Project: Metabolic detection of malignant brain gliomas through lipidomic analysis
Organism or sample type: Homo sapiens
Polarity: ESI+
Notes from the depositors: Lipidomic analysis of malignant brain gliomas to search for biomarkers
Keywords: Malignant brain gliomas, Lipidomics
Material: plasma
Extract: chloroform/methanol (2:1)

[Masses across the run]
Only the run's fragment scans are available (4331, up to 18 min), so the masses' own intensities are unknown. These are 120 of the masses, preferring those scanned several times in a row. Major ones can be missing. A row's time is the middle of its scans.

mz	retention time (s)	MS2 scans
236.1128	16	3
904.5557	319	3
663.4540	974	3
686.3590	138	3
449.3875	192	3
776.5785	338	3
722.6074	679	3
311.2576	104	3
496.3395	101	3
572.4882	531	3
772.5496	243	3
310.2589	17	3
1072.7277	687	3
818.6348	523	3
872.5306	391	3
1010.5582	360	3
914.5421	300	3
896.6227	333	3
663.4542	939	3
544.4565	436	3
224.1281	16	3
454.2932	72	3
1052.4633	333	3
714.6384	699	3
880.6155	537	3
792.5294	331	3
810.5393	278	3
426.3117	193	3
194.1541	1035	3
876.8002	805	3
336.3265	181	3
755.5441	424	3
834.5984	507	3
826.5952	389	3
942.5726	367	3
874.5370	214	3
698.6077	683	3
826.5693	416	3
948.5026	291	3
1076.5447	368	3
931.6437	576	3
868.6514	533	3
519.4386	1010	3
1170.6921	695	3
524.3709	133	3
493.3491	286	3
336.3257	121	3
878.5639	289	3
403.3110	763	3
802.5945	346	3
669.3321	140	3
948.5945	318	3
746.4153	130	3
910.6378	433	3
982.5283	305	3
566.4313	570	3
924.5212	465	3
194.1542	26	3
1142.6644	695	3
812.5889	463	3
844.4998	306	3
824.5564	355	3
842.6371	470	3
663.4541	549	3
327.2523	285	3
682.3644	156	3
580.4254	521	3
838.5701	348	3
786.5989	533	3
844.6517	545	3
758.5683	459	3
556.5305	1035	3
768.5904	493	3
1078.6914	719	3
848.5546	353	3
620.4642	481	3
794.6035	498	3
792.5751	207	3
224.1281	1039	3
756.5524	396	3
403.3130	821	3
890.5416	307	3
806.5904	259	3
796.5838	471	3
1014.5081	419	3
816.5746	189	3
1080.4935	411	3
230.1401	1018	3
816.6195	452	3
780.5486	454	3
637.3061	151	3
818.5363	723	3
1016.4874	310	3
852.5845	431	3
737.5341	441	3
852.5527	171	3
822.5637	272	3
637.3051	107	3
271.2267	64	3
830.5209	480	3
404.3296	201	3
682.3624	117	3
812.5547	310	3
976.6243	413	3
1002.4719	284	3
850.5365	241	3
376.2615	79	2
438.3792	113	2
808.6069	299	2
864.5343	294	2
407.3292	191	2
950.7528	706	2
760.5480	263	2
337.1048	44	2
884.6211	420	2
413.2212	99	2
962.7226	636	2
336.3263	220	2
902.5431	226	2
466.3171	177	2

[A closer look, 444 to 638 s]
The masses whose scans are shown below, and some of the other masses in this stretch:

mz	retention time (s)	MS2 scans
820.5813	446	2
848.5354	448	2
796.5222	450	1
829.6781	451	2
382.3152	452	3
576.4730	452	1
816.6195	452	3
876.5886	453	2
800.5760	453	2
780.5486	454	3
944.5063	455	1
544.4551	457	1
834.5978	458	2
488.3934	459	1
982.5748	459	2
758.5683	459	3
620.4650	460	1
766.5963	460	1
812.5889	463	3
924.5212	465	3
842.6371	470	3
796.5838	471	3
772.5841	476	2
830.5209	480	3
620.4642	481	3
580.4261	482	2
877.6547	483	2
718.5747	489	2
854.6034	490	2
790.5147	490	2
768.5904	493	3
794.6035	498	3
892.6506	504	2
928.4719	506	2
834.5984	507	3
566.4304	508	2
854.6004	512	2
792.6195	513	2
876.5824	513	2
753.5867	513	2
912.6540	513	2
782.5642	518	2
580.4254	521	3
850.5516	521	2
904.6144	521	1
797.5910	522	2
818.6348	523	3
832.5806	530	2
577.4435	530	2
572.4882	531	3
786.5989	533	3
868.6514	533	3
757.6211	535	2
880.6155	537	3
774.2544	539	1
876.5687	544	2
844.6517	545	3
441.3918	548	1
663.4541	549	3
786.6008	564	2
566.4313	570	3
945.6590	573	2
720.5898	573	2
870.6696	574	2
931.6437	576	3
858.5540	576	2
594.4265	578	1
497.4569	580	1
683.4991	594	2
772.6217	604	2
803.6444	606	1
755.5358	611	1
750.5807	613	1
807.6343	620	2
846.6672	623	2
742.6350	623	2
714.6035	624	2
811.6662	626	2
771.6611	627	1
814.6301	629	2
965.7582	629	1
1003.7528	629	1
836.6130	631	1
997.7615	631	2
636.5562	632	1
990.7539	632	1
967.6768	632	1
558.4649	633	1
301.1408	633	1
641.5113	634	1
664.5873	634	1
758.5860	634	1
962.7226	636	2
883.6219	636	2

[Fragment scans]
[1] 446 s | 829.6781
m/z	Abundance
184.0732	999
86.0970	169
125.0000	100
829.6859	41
Best ion formula, uncertain: C47H94N2O7P+.
Peak assignments:
829.6859 precursor
125.0000 C2H6O4P+
86.0970 C5H12N+

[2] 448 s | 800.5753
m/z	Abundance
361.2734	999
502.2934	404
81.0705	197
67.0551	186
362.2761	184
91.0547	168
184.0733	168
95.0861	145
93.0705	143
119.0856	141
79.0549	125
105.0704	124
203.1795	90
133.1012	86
Best ion formula, uncertain: C44H83NO9P+.
Peak assignments:
502.2934 C25H45NO7P+
361.2734 C23H37O3+
203.1795 C15H23+
133.1012 C10H13+
119.0856 C9H11+
105.0704 C8H9+
95.0861 C7H11+
93.0705 C7H9+
91.0547 C7H7+
81.0705 C6H9+
79.0549 C6H7+
67.0551 C5H7+

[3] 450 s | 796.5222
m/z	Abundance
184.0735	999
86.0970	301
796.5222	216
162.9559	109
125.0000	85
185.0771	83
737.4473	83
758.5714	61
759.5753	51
Probably PC 34:2, C42H80NO8P, as [M+K]+. Another ion of the same compound would help confirm this.
Peak assignments:
796.5222 precursor
162.9559 C2H5KO4P+
86.0970 C5H12N+

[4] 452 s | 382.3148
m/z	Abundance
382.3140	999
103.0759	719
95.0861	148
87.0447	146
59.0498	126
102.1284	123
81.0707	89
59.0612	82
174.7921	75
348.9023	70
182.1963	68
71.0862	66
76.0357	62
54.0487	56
By mass alone: 102.1284 C6H16N+, 95.0861 C7H11+, 87.0447 C4H7O2+, 81.0707 C6H9+, 71.0862 C5H11+, 59.0612 C2H7N2+, 59.0498 C3H7O+. No confident formula. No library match.

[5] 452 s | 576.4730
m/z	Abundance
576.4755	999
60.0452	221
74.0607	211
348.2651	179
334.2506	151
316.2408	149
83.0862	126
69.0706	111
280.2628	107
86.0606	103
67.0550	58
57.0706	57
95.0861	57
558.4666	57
Precursor loses H2O to 558.4666. By mass alone: 95.0861 C7H11+, 86.0606 C4H8NO+, 83.0862 C6H11+, 74.0607 C3H8NO+, 69.0706 C5H9+, 67.0550 C5H7+, 60.0452 C2H6NO+, 57.0706 C4H9+. Ranked ion formulas (unconfirmed): C32H67NO5P+ 0.09. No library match.

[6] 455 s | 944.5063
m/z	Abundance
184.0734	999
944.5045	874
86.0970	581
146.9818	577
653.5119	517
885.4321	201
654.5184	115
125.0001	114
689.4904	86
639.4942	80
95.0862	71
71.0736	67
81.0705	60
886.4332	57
Precursor loses C3H9N to 885.4321. By mass alone: 95.0862 C7H11+, 86.0970 C5H12N+, 81.0705 C6H9+. No confident formula. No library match.

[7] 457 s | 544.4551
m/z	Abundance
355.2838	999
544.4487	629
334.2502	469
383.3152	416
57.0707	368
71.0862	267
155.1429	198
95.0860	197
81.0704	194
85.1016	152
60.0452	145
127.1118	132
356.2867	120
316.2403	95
Ranked ion formulas (unconfirmed): C31H62NO6+ 0.59. If C31H62NO6+: fragments: 383.3152 C23H43O4+, 355.2838 C21H39O4+, 155.1429 C10H19O+, 127.1118 C8H15O+, 95.0860 C7H11+, 85.1016 C6H13+, 81.0704 C6H9+, 71.0862 C5H11+, 57.0707 C4H9+. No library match.

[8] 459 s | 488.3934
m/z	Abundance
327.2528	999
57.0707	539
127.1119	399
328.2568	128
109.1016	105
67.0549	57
Best ion formula, uncertain: C27H54NO6+.
Peak assignments:
327.2528 C19H35O4+
127.1119 C8H15O+
109.1016 C8H13+
67.0549 C5H7+
57.0707 C4H9+

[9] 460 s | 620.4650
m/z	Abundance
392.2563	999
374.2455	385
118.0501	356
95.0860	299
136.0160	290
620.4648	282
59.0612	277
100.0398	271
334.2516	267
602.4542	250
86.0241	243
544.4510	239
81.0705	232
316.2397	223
Precursor loses H2O to 602.4542. By mass alone: 118.0501 C4H8NO3+, 100.0398 C4H6NO2+, 95.0860 C7H11+, 86.0241 C3H4NO2+, 81.0705 C6H9+, 59.0612 C2H7N2+. Ranked ion formulas (unconfirmed): C35H62N3O6+ 0.25. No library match.

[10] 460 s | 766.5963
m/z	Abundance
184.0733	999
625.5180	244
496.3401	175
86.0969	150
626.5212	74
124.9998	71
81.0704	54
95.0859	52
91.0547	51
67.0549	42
By mass alone: 95.0859 C7H11+, 91.0547 C7H7+, 86.0969 C5H12N+, 81.0704 C6H9+. No confident formula. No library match.

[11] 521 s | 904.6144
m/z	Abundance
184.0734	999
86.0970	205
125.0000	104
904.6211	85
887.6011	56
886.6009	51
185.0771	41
C51H87NO10P+; most likely C51H86NO10P as [M+H]+. No structure assigned.
Peak assignments:
886.6009 C51H85NO9P+ (H2O lost)
125.0000 C2H6O4P+
86.0970 C5H12N+
Candidates for C51H86NO10P [M+H]+, with the chance of each:
0.08 CCCCCCC=CCC=CCC=CCCCCCCCCC(=O)OCC(COP(=O)([O-])OCC[N+](C)(C)C)OC(=O)CCCC=CCC1C=CC(=O)C1C=CC(O)CCCCC
0.06 CCCCCCC=CCC=CCC=CCCCCCCCCC(=O)OC(COC(=O)CCCC=CCC1C=CC(=O)C1C=CC(O)CCCCC)COP(=O)([O-])OCC[N+](C)(C)C
0.86 something else

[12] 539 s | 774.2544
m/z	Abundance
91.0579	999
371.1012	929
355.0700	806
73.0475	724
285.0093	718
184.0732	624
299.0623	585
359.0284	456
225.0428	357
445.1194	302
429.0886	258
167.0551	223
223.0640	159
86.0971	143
Likely siloxane background ion.

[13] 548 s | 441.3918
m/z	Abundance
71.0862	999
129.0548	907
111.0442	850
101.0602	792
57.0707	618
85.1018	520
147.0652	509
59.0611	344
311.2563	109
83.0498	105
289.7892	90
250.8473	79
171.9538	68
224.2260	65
C27H53O4+; most likely C27H52O4 as [M+H]+. No structure assigned.
Peak assignments:
147.0652 C6H11O4+
129.0548 C6H9O3+
111.0442 C6H7O2+
101.0602 C5H9O2+
85.1018 C6H13+
83.0498 C5H7O+
71.0862 C5H11+
57.0707 C4H9+
Candidates for C27H52O4 [M+H]+, with the chance of each:
0.14 CCCCCCCCCCCCCOC(=O)CCCCC(=O)OCCCCCCCC (in silico)
0.86 something else

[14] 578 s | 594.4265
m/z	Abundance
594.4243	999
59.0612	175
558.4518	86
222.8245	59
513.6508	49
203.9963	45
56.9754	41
Precursor loses HCl to 558.4518. By mass alone: 59.0612 C2H7N2+. No confident formula. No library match.

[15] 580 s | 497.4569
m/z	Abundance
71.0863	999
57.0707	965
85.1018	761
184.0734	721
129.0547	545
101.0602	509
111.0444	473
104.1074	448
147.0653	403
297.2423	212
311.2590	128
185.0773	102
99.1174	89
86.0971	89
By mass alone: 104.1074 C5H14NO+, 99.1174 C7H15+, 86.0971 C5H12N+, 85.1018 C6H13+, 71.0863 C5H11+, 57.0707 C4H9+. No confident formula. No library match.

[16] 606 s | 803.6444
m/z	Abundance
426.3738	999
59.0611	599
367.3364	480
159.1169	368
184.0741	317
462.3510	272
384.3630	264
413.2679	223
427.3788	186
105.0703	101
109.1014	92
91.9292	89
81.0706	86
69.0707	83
By mass alone: 159.1169 C12H15+, 109.1014 C8H13+, 105.0703 C8H9+, 81.0706 C6H9+, 69.0707 C5H9+, 59.0611 C2H7N2+. No confident formula. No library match.

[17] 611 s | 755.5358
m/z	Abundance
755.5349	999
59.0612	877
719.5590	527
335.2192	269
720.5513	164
Precursor loses HCl to 719.5590. By mass alone: 59.0612 C2H7N2+. No confident formula. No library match.

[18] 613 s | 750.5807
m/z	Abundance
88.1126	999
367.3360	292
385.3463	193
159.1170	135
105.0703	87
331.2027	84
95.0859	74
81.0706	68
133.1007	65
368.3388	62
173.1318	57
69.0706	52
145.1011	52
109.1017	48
By mass alone: 159.1170 C12H15+, 105.0703 C8H9+, 95.0859 C7H11+, 88.1126 C5H14N+, 81.0706 C6H9+, 69.0706 C5H9+. No confident formula. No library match.

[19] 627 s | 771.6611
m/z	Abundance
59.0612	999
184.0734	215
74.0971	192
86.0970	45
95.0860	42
By mass alone: 74.0971 C4H12N+, 59.0612 C2H7N2+. No confident formula. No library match.

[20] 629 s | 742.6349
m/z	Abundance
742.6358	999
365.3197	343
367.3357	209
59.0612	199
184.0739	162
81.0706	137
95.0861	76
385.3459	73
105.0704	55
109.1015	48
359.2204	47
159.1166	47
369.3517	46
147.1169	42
By mass alone: 147.1169 C11H15+, 109.1015 C8H13+, 105.0704 C8H9+, 95.0861 C7H11+, 81.0706 C6H9+, 59.0612 C2H7N2+. No confident formula. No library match.

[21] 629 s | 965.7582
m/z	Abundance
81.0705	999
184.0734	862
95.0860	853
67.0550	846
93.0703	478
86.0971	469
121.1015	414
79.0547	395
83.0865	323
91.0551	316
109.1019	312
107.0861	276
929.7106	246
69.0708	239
By mass alone: 121.1015 C9H13+, 109.1019 C8H13+, 107.0861 C8H11+, 95.0860 C7H11+, 93.0703 C7H9+, 91.0551 C7H7+, 86.0971 C5H12N+, 83.0865 C6H11+, 81.0705 C6H9+, 79.0547 C6H7+, 69.0708 C5H9+, 67.0550 C5H7+. No confident formula. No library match.

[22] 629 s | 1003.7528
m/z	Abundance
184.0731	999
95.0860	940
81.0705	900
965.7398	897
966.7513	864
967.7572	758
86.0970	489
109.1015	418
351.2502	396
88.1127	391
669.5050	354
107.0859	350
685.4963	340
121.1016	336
By mass alone: 121.1016 C9H13+, 109.1015 C8H13+, 107.0859 C8H11+, 95.0860 C7H11+, 88.1127 C5H14N+, 86.0970 C5H12N+, 81.0705 C6H9+. No confident formula. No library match.

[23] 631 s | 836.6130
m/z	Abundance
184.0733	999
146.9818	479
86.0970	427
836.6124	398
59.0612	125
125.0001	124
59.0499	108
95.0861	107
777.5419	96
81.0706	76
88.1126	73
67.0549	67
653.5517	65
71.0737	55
Best ion formula, uncertain: C46H88NNaO8P+. A better scan would help confirm this.
Peak assignments:
836.6124 precursor
777.5419 C43H79NaO8P+ (C3H9N lost)
146.9818 C2H5NaO4P+
95.0861 C7H11+
88.1126 C5H14N+
86.0970 C5H12N+
81.0706 C6H9+
67.0549 C5H7+
59.0499 C3H7O+

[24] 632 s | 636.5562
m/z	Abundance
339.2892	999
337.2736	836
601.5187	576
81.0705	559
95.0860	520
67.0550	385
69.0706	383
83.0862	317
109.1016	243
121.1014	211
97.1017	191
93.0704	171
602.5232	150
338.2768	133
[M+NH4]+ of DG 18:1_18:2, C39H70O5 (rule-based lipid annotation).
Peak assignments:
601.5187 C39H69O4+ (H2O + NH3 lost)
339.2892 C21H39O3+
337.2736 C21H37O3+
121.1014 C9H13+
109.1016 C8H13+
97.1017 C7H13+
95.0860 C7H11+
93.0704 C7H9+
83.0862 C6H11+
81.0705 C6H9+
69.0706 C5H9+
67.0550 C5H7+

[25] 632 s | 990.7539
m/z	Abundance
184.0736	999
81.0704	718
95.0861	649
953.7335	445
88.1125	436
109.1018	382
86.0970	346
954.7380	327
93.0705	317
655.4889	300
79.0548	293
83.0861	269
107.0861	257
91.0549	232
Precursor loses 2 H2O to 954.7380. By mass alone: 109.1018 C8H13+, 107.0861 C8H11+, 95.0861 C7H11+, 93.0705 C7H9+, 91.0549 C7H7+, 88.1125 C5H14N+, 86.0970 C5H12N+, 83.0861 C6H11+, 81.0704 C6H9+, 79.0548 C6H7+. No confident formula. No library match.

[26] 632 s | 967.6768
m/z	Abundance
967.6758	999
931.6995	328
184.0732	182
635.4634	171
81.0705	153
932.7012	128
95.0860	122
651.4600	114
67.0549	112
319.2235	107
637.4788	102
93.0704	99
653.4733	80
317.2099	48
Precursor loses HCl to 931.6995. By mass alone: 95.0860 C7H11+, 93.0704 C7H9+, 81.0705 C6H9+, 67.0549 C5H7+. No confident formula. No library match.

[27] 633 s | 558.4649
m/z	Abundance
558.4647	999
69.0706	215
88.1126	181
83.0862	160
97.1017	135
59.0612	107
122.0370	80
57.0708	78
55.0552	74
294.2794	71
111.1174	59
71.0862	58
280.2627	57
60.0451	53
By mass alone: 111.1174 C8H15+, 97.1017 C7H13+, 88.1126 C5H14N+, 83.0862 C6H11+, 71.0862 C5H11+, 69.0706 C5H9+, 60.0451 C2H6NO+, 59.0612 C2H7N2+, 57.0708 C4H9+, 55.0552 C4H7+. Ranked ion formulas (unconfirmed): C32H65NO4P+ 0.18. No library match.

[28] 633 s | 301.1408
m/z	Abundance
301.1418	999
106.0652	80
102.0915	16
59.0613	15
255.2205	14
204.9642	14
By mass alone: 106.0652 C7H8N+, 59.0613 C2H7N2+. No confident formula. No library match.

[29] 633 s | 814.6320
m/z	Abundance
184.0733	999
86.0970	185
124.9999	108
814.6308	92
[M+H]+ of PC 38:2, C46H88NO8P (rule-based lipid annotation).
Peak assignments:
814.6308 precursor
124.9999 C2H6O4P+
86.0970 C5H12N+

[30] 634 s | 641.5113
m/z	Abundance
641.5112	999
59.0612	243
Appears at about the same time as scan 24, and the two masses fit one molecule, C39H70O5, as [M+NH4]+ there and [M+Na]+ here. The ion is then C39H70NaO5+.

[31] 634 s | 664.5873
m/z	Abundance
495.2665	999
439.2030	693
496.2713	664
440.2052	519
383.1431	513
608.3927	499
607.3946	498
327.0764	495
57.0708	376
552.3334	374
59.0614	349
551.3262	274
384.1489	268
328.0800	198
By mass alone: 59.0614 C2H7N2+, 57.0708 C4H9+. No confident formula. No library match.

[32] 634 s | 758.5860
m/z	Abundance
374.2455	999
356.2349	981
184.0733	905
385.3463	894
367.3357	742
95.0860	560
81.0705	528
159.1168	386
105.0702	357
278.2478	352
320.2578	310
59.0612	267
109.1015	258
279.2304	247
By mass alone: 159.1168 C12H15+, 109.1015 C8H13+, 105.0702 C8H9+, 95.0860 C7H11+, 81.0705 C6H9+, 59.0612 C2H7N2+. No confident formula. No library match.

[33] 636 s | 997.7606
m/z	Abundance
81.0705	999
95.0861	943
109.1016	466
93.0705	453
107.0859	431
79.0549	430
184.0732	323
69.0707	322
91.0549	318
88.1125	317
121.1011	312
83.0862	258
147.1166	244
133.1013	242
By mass alone: 133.1013 C10H13+, 121.1011 C9H13+, 109.1016 C8H13+, 107.0859 C8H11+, 95.0861 C7H11+, 93.0705 C7H9+, 91.0549 C7H7+, 88.1125 C5H14N+, 83.0862 C6H11+, 81.0705 C6H9+, 79.0549 C6H7+, 69.0707 C5H9+. No confident formula. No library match.

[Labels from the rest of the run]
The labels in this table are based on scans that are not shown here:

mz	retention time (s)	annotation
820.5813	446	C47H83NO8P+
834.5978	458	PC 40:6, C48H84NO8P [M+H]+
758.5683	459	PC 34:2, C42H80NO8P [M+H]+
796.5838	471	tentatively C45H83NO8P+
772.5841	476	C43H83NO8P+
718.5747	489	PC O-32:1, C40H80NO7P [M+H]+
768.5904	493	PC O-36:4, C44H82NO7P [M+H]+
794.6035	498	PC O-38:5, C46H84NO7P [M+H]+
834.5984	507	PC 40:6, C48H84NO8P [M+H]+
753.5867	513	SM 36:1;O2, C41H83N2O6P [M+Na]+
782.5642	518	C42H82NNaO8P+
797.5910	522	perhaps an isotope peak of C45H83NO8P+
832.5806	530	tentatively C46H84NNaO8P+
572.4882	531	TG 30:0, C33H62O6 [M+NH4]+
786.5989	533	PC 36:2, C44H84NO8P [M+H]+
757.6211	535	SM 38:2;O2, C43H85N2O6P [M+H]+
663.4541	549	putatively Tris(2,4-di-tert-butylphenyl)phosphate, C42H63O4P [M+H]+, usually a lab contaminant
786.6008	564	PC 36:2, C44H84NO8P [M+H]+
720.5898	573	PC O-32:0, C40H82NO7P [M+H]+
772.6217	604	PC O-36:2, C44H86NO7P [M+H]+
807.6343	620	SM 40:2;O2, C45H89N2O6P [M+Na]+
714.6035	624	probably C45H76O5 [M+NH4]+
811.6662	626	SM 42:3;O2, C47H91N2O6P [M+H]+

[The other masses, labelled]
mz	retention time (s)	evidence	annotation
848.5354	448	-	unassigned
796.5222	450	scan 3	likely PC 34:2, C42H80NO8P [M+K]+
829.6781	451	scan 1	tentatively C47H94N2O7P+
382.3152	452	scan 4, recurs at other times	unassigned (perhaps background, or a peak's tail)
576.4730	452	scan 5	unassigned
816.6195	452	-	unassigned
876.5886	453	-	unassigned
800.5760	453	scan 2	tentatively C44H83NO9P+
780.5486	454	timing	probably [M+Na]+ of the molecule that gives 796.5222 (likely PC 34:2)
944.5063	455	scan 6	unassigned
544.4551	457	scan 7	unassigned
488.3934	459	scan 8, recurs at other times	tentatively C27H54NO6+ (perhaps background, or a peak's tail)
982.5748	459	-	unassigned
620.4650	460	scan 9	unassigned
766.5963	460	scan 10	unassigned
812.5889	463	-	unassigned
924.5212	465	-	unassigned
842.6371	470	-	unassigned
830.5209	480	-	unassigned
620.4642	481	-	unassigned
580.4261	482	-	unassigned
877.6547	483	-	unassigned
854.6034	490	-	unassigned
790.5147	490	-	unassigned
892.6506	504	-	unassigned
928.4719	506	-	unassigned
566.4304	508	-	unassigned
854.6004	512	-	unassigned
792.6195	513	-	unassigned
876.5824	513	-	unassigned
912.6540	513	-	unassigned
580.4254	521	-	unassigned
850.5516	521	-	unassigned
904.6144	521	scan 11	probably C51H86NO10P [M+H]+
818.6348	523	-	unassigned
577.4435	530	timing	probably [M+Na]+ of the molecule that gives 572.4882 (TG 30:0)
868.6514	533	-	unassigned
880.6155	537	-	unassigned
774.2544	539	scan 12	probably a siloxane background ion
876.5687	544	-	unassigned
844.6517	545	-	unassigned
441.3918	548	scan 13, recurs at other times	probably C27H52O4 [M+H]+ (perhaps background, or a peak's tail)
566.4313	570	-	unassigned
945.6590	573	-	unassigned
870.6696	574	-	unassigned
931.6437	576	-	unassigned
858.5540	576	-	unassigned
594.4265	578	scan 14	unassigned
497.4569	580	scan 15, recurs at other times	unassigned (perhaps background, or a peak's tail)
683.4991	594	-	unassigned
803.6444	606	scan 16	unassigned
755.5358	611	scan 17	unassigned
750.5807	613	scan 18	unassigned
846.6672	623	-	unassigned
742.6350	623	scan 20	unassigned
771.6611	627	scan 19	unassigned
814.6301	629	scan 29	PC 38:2, C46H88NO8P [M+H]+
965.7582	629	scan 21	unassigned
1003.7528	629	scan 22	unassigned
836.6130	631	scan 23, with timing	probably [M+Na]+ of the molecule that gives 814.6301 (PC 38:2)
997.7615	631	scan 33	unassigned
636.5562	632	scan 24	DG 18:1_18:2, C39H70O5 [M+NH4]+
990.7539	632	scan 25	unassigned
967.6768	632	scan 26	unassigned
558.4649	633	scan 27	unassigned
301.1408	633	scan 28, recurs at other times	unassigned (perhaps background, or a peak's tail)
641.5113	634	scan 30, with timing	probably [M+Na]+ of the molecule that gives 636.5562 (DG 18:1_18:2)
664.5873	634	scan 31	unassigned
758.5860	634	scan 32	unassigned
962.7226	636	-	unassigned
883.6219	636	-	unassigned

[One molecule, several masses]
- At 450 s, 2 masses probably come from one molecule, likely PC 34:2 (C42H80NO8P): 796.5222 [M+K]+ and 780.5486 [M+Na]+.
- At 531 s, 2 masses probably come from one molecule, TG 30:0 (C33H62O6): 572.4882 [M+NH4]+ and 577.4435 [M+Na]+.
- At 629 s, 2 masses probably come from one molecule, PC 38:2 (C46H88NO8P): 814.6301 [M+H]+ and 836.6130 [M+Na]+.
- At 632 s, 2 masses probably come from one molecule, DG 18:1_18:2 (C39H70O5): 636.5562 [M+NH4]+ and 641.5113 [M+Na]+.